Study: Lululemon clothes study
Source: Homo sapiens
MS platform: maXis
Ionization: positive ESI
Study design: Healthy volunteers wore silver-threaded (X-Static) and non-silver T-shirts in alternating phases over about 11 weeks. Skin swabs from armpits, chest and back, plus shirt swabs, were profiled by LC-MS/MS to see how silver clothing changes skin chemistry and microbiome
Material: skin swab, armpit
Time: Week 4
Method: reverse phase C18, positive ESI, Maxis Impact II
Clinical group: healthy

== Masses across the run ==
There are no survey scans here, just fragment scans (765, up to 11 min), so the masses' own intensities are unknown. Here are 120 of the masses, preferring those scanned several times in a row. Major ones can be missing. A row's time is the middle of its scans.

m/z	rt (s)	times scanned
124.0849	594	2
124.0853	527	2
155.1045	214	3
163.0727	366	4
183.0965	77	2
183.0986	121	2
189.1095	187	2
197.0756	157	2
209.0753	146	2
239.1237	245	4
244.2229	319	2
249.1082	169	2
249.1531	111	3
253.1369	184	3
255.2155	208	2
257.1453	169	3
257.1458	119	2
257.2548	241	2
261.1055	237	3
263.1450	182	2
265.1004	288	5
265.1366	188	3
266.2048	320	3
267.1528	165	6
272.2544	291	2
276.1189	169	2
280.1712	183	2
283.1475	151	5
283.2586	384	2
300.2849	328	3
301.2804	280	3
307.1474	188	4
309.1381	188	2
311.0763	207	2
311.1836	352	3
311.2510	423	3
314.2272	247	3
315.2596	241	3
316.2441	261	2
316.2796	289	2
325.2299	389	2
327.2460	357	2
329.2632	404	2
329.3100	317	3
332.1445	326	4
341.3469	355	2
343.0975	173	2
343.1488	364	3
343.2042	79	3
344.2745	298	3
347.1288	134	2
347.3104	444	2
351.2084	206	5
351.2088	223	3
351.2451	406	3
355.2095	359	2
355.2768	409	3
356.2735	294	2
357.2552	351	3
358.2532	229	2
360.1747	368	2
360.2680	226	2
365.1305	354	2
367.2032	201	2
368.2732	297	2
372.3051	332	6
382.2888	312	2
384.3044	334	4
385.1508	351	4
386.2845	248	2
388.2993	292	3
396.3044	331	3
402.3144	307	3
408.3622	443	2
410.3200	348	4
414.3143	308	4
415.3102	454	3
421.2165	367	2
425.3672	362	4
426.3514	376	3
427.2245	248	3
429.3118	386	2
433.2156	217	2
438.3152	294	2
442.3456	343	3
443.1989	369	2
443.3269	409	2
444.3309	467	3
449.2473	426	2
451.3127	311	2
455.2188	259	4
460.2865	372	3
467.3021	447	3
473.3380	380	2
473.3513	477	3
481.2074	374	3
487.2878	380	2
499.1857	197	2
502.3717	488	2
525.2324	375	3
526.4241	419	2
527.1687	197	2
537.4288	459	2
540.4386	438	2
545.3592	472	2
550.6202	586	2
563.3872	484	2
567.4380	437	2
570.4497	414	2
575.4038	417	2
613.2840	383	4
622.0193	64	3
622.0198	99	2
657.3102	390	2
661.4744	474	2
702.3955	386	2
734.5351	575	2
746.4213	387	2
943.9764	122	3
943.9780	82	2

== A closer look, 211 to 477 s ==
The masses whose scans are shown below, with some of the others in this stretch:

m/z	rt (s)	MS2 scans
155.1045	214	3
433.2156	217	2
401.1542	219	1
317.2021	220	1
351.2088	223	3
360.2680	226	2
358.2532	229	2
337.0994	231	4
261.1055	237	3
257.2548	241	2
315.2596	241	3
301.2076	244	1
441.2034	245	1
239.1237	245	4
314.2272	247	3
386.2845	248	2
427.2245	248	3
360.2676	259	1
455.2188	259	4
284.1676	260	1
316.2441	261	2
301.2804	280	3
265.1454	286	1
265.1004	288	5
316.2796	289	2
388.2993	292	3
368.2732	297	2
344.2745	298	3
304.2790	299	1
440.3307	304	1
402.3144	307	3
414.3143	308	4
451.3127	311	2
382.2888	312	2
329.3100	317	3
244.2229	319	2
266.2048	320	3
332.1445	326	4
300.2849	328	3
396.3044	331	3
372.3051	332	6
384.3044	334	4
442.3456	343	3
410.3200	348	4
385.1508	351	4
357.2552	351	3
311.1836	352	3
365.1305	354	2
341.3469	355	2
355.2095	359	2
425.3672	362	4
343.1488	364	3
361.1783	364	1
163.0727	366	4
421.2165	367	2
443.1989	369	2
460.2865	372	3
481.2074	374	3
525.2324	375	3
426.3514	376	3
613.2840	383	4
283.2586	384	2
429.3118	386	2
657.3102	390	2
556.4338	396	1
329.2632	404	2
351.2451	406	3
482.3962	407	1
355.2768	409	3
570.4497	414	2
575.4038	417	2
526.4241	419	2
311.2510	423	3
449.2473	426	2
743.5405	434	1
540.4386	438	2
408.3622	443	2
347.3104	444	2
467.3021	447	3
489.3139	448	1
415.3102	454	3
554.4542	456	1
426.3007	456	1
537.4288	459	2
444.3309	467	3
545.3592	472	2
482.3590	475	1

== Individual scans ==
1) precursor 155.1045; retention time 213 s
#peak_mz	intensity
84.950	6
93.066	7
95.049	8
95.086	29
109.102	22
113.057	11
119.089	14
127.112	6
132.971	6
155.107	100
Mass differences fit C3H6 to 113.057. No formula scored well. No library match.

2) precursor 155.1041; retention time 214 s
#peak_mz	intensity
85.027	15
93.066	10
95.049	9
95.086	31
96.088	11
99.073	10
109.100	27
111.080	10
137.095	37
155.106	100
Mass differences fit H2O to 137.095, CH2O2 to 109.100. Ranked ion formulas (unconfirmed): C7H16NaO2+, score 0.13. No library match.

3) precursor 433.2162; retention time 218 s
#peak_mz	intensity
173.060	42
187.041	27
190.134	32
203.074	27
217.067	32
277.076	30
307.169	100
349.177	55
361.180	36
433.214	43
Tentative composition C24H33O7+. This scan alone may not settle the call. Some main peaks are unassigned, so the spectrum may be mixed.

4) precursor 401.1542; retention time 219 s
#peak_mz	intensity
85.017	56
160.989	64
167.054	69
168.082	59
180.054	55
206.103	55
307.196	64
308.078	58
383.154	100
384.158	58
Tentative composition C22H25O7+. This scan alone may not settle the call. Some main peaks are unassigned, so the spectrum may be mixed.

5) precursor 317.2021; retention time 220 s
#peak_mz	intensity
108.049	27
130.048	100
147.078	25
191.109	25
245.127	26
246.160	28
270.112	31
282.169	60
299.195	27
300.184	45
No formula scored well. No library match.

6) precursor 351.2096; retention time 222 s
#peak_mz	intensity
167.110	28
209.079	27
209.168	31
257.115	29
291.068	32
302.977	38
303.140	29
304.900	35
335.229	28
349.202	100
Tentative composition C18H32NaO5+. This ion alone may not settle the call.

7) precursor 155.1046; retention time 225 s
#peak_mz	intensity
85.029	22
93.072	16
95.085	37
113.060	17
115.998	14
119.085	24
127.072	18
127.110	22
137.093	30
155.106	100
Mass differences fit H2O to 137.093, CO to 127.110, 2 H2O to 119.085. Ion formula C9H15O2+; adduct and structure open. This scan alone may not settle the call.
Structure candidates for C9H14O2 [M+H]+, most likely first:
- 4-methyl-4-prop-2-enyloxan-2-one, C=CCC1(C)CCOC(=O)C1 (0.07)
- 5-pentyl-3H-furan-2-one, CCCCCC1=CCC(=O)O1 (0.07)
- Octahydrocoumarin, trans-(-)-, O=C1CCC2CCCCC2O1 (0.07)
- not listed (0.79)

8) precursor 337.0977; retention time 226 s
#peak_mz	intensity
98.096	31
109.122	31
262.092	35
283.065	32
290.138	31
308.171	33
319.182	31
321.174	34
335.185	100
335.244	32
Mass differences fit 3 H2O to 283.065. Small ions: 98.096 C6H12N+. No formula scored well. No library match.

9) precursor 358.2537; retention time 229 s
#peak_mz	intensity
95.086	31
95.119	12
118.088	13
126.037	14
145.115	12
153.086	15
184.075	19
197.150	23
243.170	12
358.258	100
Small ions: 118.088 C5H12NO2+, 95.086 C7H11+. No formula scored well. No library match.

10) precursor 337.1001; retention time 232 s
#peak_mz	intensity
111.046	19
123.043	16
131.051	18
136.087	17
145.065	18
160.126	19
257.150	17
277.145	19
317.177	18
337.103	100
Tentative composition C18H18NaO5+. This ion alone may not settle the call.

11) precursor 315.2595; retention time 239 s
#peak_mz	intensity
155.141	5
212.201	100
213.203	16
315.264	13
Tentatively 2-[3-(decanoylamino)propyl-dimethylazaniumyl]acetate, CCCCCCCCCC(=O)NCCC[N+](C)(C)CC(=O)[O-] (C17H34N2O3, [M+H]+).
Structure candidates for C17H34N2O3 [M+H]+, most likely first:
- 2-[3-(decanoylamino)propyl-dimethylazaniumyl]acetate, CCCCCCCCCC(=O)NCCC[N+](C)(C)CC(=O)[O-] (0.52)
- not listed (0.48)

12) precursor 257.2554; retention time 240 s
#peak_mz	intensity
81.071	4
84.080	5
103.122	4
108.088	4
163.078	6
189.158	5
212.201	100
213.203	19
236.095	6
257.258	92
Tentative composition C15H33N2O+.
Structure candidates for C15H32N2O [M+H]+, most likely first:
- N-[3-(ethylamino)propyl]decanamide, CCCCCCCCCC(=O)NCCCNCC (0.05)
- N-[3-(dimethylamino)propyl]decanamide, CCCCCCCCCC(=O)NCCCN(C)C (0.04)
- N-[2-(dimethylamino)ethyl]undecanamide, CCCCCCCCCCC(=O)NCCN(C)C (0.04)
- not listed (0.87)

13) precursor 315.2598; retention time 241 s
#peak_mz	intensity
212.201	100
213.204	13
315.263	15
Tentatively 2-[3-(decanoylamino)propyl-dimethylazaniumyl]acetate, CCCCCCCCCC(=O)NCCC[N+](C)(C)CC(=O)[O-] (C17H34N2O3, [M+H]+).
Structure candidates for C17H34N2O3 [M+H]+, most likely first:
- 2-[3-(decanoylamino)propyl-dimethylazaniumyl]acetate, CCCCCCCCCC(=O)NCCC[N+](C)(C)CC(=O)[O-] (0.53)
- not listed (0.47)

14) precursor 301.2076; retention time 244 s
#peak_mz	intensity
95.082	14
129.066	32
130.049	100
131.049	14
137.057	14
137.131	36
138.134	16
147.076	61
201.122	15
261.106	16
No formula scored well. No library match.

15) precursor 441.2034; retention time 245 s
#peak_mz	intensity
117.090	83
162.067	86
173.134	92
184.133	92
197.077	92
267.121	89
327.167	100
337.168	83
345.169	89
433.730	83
Tentative composition C20H34NaO9+. This ion alone may not settle the call.

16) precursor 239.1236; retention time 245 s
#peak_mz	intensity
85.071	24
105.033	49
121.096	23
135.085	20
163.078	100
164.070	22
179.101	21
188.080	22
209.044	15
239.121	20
Mass differences fit C2H4O2 to 179.101. Small ions: 121.096 C4H13N2O2+. No formula scored well. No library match.

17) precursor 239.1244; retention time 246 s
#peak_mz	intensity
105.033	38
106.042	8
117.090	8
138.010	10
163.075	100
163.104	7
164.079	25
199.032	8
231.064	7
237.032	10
Ion C13H19O4+, likely [M+H]+ of C13H18O4; structure open. Likely class: Benzene and substituted derivatives. This scan alone may not settle the call.
Structure candidates for C13H18O4 [M+H]+, most likely first:
- 1-(2-hydroxypropoxy)propan-2-yl benzoate, CC(O)COCC(C)OC(=O)c1ccccc1 (0.29)
- 3-(3-hydroxypropoxy)propyl benzoate, O=C(OCCCOCCCO)c1ccccc1 (0.10)
- 2-(2-hydroxypropoxy)propyl benzoate, CC(O)COC(C)COC(=O)c1ccccc1 (0.05)
- 1-(1-hydroxypropan-2-yloxy)propan-2-yl benzoate, CC(CO)OCC(C)OC(=O)c1ccccc1 (0.05)
- 2-(1-hydroxypropan-2-yloxy)propyl benzoate, CC(CO)OC(C)COC(=O)c1ccccc1 (0.03)
- not listed (0.48)

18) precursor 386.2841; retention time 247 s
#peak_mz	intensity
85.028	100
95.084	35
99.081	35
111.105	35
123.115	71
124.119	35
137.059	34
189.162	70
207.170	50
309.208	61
No formula scored well. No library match.

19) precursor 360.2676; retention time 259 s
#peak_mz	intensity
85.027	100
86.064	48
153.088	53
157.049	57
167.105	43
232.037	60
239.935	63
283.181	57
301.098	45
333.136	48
No formula scored well. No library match.

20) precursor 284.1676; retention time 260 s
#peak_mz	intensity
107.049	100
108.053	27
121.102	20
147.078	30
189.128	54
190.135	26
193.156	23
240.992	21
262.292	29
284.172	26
Small ions: 121.102 C9H13+. Ranked ion formulas (unconfirmed): C15H26NO2S+, score 0.10. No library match.

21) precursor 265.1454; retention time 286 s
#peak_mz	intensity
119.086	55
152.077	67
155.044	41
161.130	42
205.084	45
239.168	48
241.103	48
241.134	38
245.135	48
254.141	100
Mass differences fit C6H10O4 to 119.086. Tentative composition C15H21O4+. This scan alone may not settle the call. Some main peaks are unassigned, so the spectrum may be mixed.

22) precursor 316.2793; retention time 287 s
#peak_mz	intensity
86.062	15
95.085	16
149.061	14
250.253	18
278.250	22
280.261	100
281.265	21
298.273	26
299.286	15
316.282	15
Small ions: 86.062 C4H8NO+. No formula scored well. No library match.

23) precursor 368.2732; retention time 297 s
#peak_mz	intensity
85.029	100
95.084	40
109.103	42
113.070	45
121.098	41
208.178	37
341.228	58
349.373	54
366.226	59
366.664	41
Small ions: 109.103 C8H13+. No formula scored well. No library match.

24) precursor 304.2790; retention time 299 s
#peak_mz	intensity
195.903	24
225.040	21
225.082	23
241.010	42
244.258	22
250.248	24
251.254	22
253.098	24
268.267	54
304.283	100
Mass differences fit 3 H2O to 250.248, C2H4O2 to 244.258. No formula scored well. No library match.

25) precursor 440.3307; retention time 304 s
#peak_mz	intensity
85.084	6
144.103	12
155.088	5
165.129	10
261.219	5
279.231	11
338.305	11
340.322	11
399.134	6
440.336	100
No formula scored well. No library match.

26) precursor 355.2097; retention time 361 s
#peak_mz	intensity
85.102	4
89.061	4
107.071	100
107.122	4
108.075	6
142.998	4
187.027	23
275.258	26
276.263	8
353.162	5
[M+H]+ of C16H34O6S; probably 2-(2-dodecoxyethoxy)ethyl hydrogen sulfate, CCCCCCCCCCCCOCCOCCOS(=O)(=O)O or a near isomer. Likely class: Organic sulfuric acids and derivatives.

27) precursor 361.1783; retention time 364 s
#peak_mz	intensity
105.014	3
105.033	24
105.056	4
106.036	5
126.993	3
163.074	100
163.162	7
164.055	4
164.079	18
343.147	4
Ranked ion formulas (unconfirmed): C16H29N2O5S+, score 0.08. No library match.

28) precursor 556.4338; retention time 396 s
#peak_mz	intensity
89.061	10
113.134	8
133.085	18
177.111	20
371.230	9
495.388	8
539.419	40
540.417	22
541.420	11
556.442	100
Small ions: 113.134 C8H17+, 89.061 C4H9O2+. Often a marker: 89.061 (polyethylene glycol unit); isomers are possible. No formula scored well. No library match.

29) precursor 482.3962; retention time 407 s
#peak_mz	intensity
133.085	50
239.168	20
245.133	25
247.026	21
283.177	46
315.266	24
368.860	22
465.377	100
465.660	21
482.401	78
No formula scored well. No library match.

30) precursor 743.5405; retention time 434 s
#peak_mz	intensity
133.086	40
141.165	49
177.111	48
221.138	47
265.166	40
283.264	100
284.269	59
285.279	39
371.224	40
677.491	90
Small ions: 141.165 C10H21+. No formula scored well. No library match.

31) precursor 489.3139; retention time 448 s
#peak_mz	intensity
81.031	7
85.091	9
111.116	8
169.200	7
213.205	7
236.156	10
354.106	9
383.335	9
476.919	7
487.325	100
Small ions: 111.116 C8H15+. No formula scored well. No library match.

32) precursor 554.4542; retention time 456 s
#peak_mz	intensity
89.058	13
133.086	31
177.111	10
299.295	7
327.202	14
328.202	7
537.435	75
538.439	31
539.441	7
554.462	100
Tentatively CCCCCCCCCCCCCCCOCCOCCOCCOCCOCCOCCOCCO or a related isomer (C29H60O8, [M+NH4]+). Likely class: Organooxygen compounds.

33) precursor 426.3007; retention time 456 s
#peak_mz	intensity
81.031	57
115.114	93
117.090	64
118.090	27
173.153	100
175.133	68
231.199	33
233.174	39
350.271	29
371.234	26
Tentative composition C20H44NO8+. This scan alone may not settle the call.

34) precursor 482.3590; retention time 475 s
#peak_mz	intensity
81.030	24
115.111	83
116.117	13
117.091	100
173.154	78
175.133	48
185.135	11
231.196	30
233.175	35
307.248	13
Ranked ion formulas (unconfirmed): C26H48N3O5+, score 0.12. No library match.

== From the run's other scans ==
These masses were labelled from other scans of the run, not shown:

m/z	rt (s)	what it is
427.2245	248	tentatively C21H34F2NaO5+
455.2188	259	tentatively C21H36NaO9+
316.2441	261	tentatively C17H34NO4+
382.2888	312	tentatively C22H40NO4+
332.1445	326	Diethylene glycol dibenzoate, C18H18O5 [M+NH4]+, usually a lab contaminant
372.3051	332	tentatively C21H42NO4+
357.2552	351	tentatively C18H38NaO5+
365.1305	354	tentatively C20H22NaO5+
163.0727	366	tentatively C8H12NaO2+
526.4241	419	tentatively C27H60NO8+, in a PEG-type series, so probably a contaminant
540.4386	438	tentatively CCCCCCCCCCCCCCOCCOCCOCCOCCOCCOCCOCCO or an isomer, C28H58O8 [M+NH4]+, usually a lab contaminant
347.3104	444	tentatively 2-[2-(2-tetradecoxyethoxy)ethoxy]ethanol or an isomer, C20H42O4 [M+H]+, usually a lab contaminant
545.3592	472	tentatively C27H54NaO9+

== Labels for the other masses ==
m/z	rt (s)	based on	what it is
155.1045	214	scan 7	probably C9H15O2+
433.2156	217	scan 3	tentatively C24H33O7+ (the spectrum may be mixed)
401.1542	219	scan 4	tentatively C22H25O7+ (the spectrum may be mixed)
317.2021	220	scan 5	unlabelled
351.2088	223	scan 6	tentatively C18H32NaO5+
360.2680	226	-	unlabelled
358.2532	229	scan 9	unlabelled
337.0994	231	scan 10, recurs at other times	tentatively C18H18NaO5+ (perhaps background, or a peak's tail)
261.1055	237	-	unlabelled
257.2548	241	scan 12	tentatively C15H33N2O+
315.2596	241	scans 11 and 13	tentatively 2-[3-(decanoylamino)propyl-dimethylazaniumyl]acetate, C17H34N2O3 [M+H]+, usually a lab contaminant
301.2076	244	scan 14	unlabelled
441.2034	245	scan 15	tentatively C20H34NaO9+
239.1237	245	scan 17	probably C13H18O4 [M+H]+
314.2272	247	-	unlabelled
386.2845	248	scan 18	unlabelled
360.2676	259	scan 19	unlabelled
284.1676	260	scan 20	unlabelled
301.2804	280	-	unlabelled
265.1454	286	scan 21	tentatively C15H21O4+ (the spectrum may be mixed)
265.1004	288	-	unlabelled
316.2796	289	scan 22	unlabelled
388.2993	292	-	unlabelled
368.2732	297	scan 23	unlabelled
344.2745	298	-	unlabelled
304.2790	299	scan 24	unlabelled
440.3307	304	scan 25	unlabelled
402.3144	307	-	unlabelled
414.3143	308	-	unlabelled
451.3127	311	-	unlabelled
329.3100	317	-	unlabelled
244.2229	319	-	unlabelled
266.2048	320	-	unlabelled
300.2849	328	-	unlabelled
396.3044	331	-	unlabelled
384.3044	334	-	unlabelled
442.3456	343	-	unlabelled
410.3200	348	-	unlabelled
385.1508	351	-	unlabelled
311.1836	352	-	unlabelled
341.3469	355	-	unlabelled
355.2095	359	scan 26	likely 2-(2-dodecoxyethoxy)ethyl hydrogen sulfate or an isomer, C16H34O6S [M+H]+, usually a lab contaminant
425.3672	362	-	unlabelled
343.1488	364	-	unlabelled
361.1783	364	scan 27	unlabelled
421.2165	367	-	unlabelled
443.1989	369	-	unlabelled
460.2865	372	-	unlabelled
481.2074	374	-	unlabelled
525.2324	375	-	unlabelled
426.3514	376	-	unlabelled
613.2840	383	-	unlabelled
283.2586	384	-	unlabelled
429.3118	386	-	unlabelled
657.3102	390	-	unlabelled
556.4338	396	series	probably an ethoxylated polymer, one of a series 44.026 Da apart in neutral mass
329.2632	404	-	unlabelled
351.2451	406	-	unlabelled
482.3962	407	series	probably an ethoxylated polymer, one of a series 44.026 Da apart in neutral mass
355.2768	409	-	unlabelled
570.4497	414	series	probably an ethoxylated polymer, one of a series 44.026 Da apart in neutral mass
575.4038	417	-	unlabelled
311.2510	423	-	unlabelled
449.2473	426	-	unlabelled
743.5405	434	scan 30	unlabelled
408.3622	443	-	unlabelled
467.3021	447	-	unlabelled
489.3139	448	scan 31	unlabelled
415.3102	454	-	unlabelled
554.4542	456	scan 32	tentatively CCCCCCCCCCCCCCCOCCOCCOCCOCCOCCOCCOCCO or an isomer, C29H60O8 [M+NH4]+, usually a lab contaminant
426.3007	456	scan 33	tentatively C20H44NO8+
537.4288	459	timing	probably [M+H]+ of the molecule that gives 554.4542 (tentatively CCCCCCCCCCCCCCCOCCOCCOCCOCCOCCOCCOCCO or an isomer), usually a lab contaminant
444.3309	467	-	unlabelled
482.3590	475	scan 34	unlabelled

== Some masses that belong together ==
- At 456 s, 2 masses probably come from one molecule, tentatively CCCCCCCCCCCCCCCOCCOCCOCCOCCOCCOCCOCCO or an isomer (C29H60O8), usually a lab contaminant: 554.4542 [M+NH4]+ and 537.4288 [M+H]+.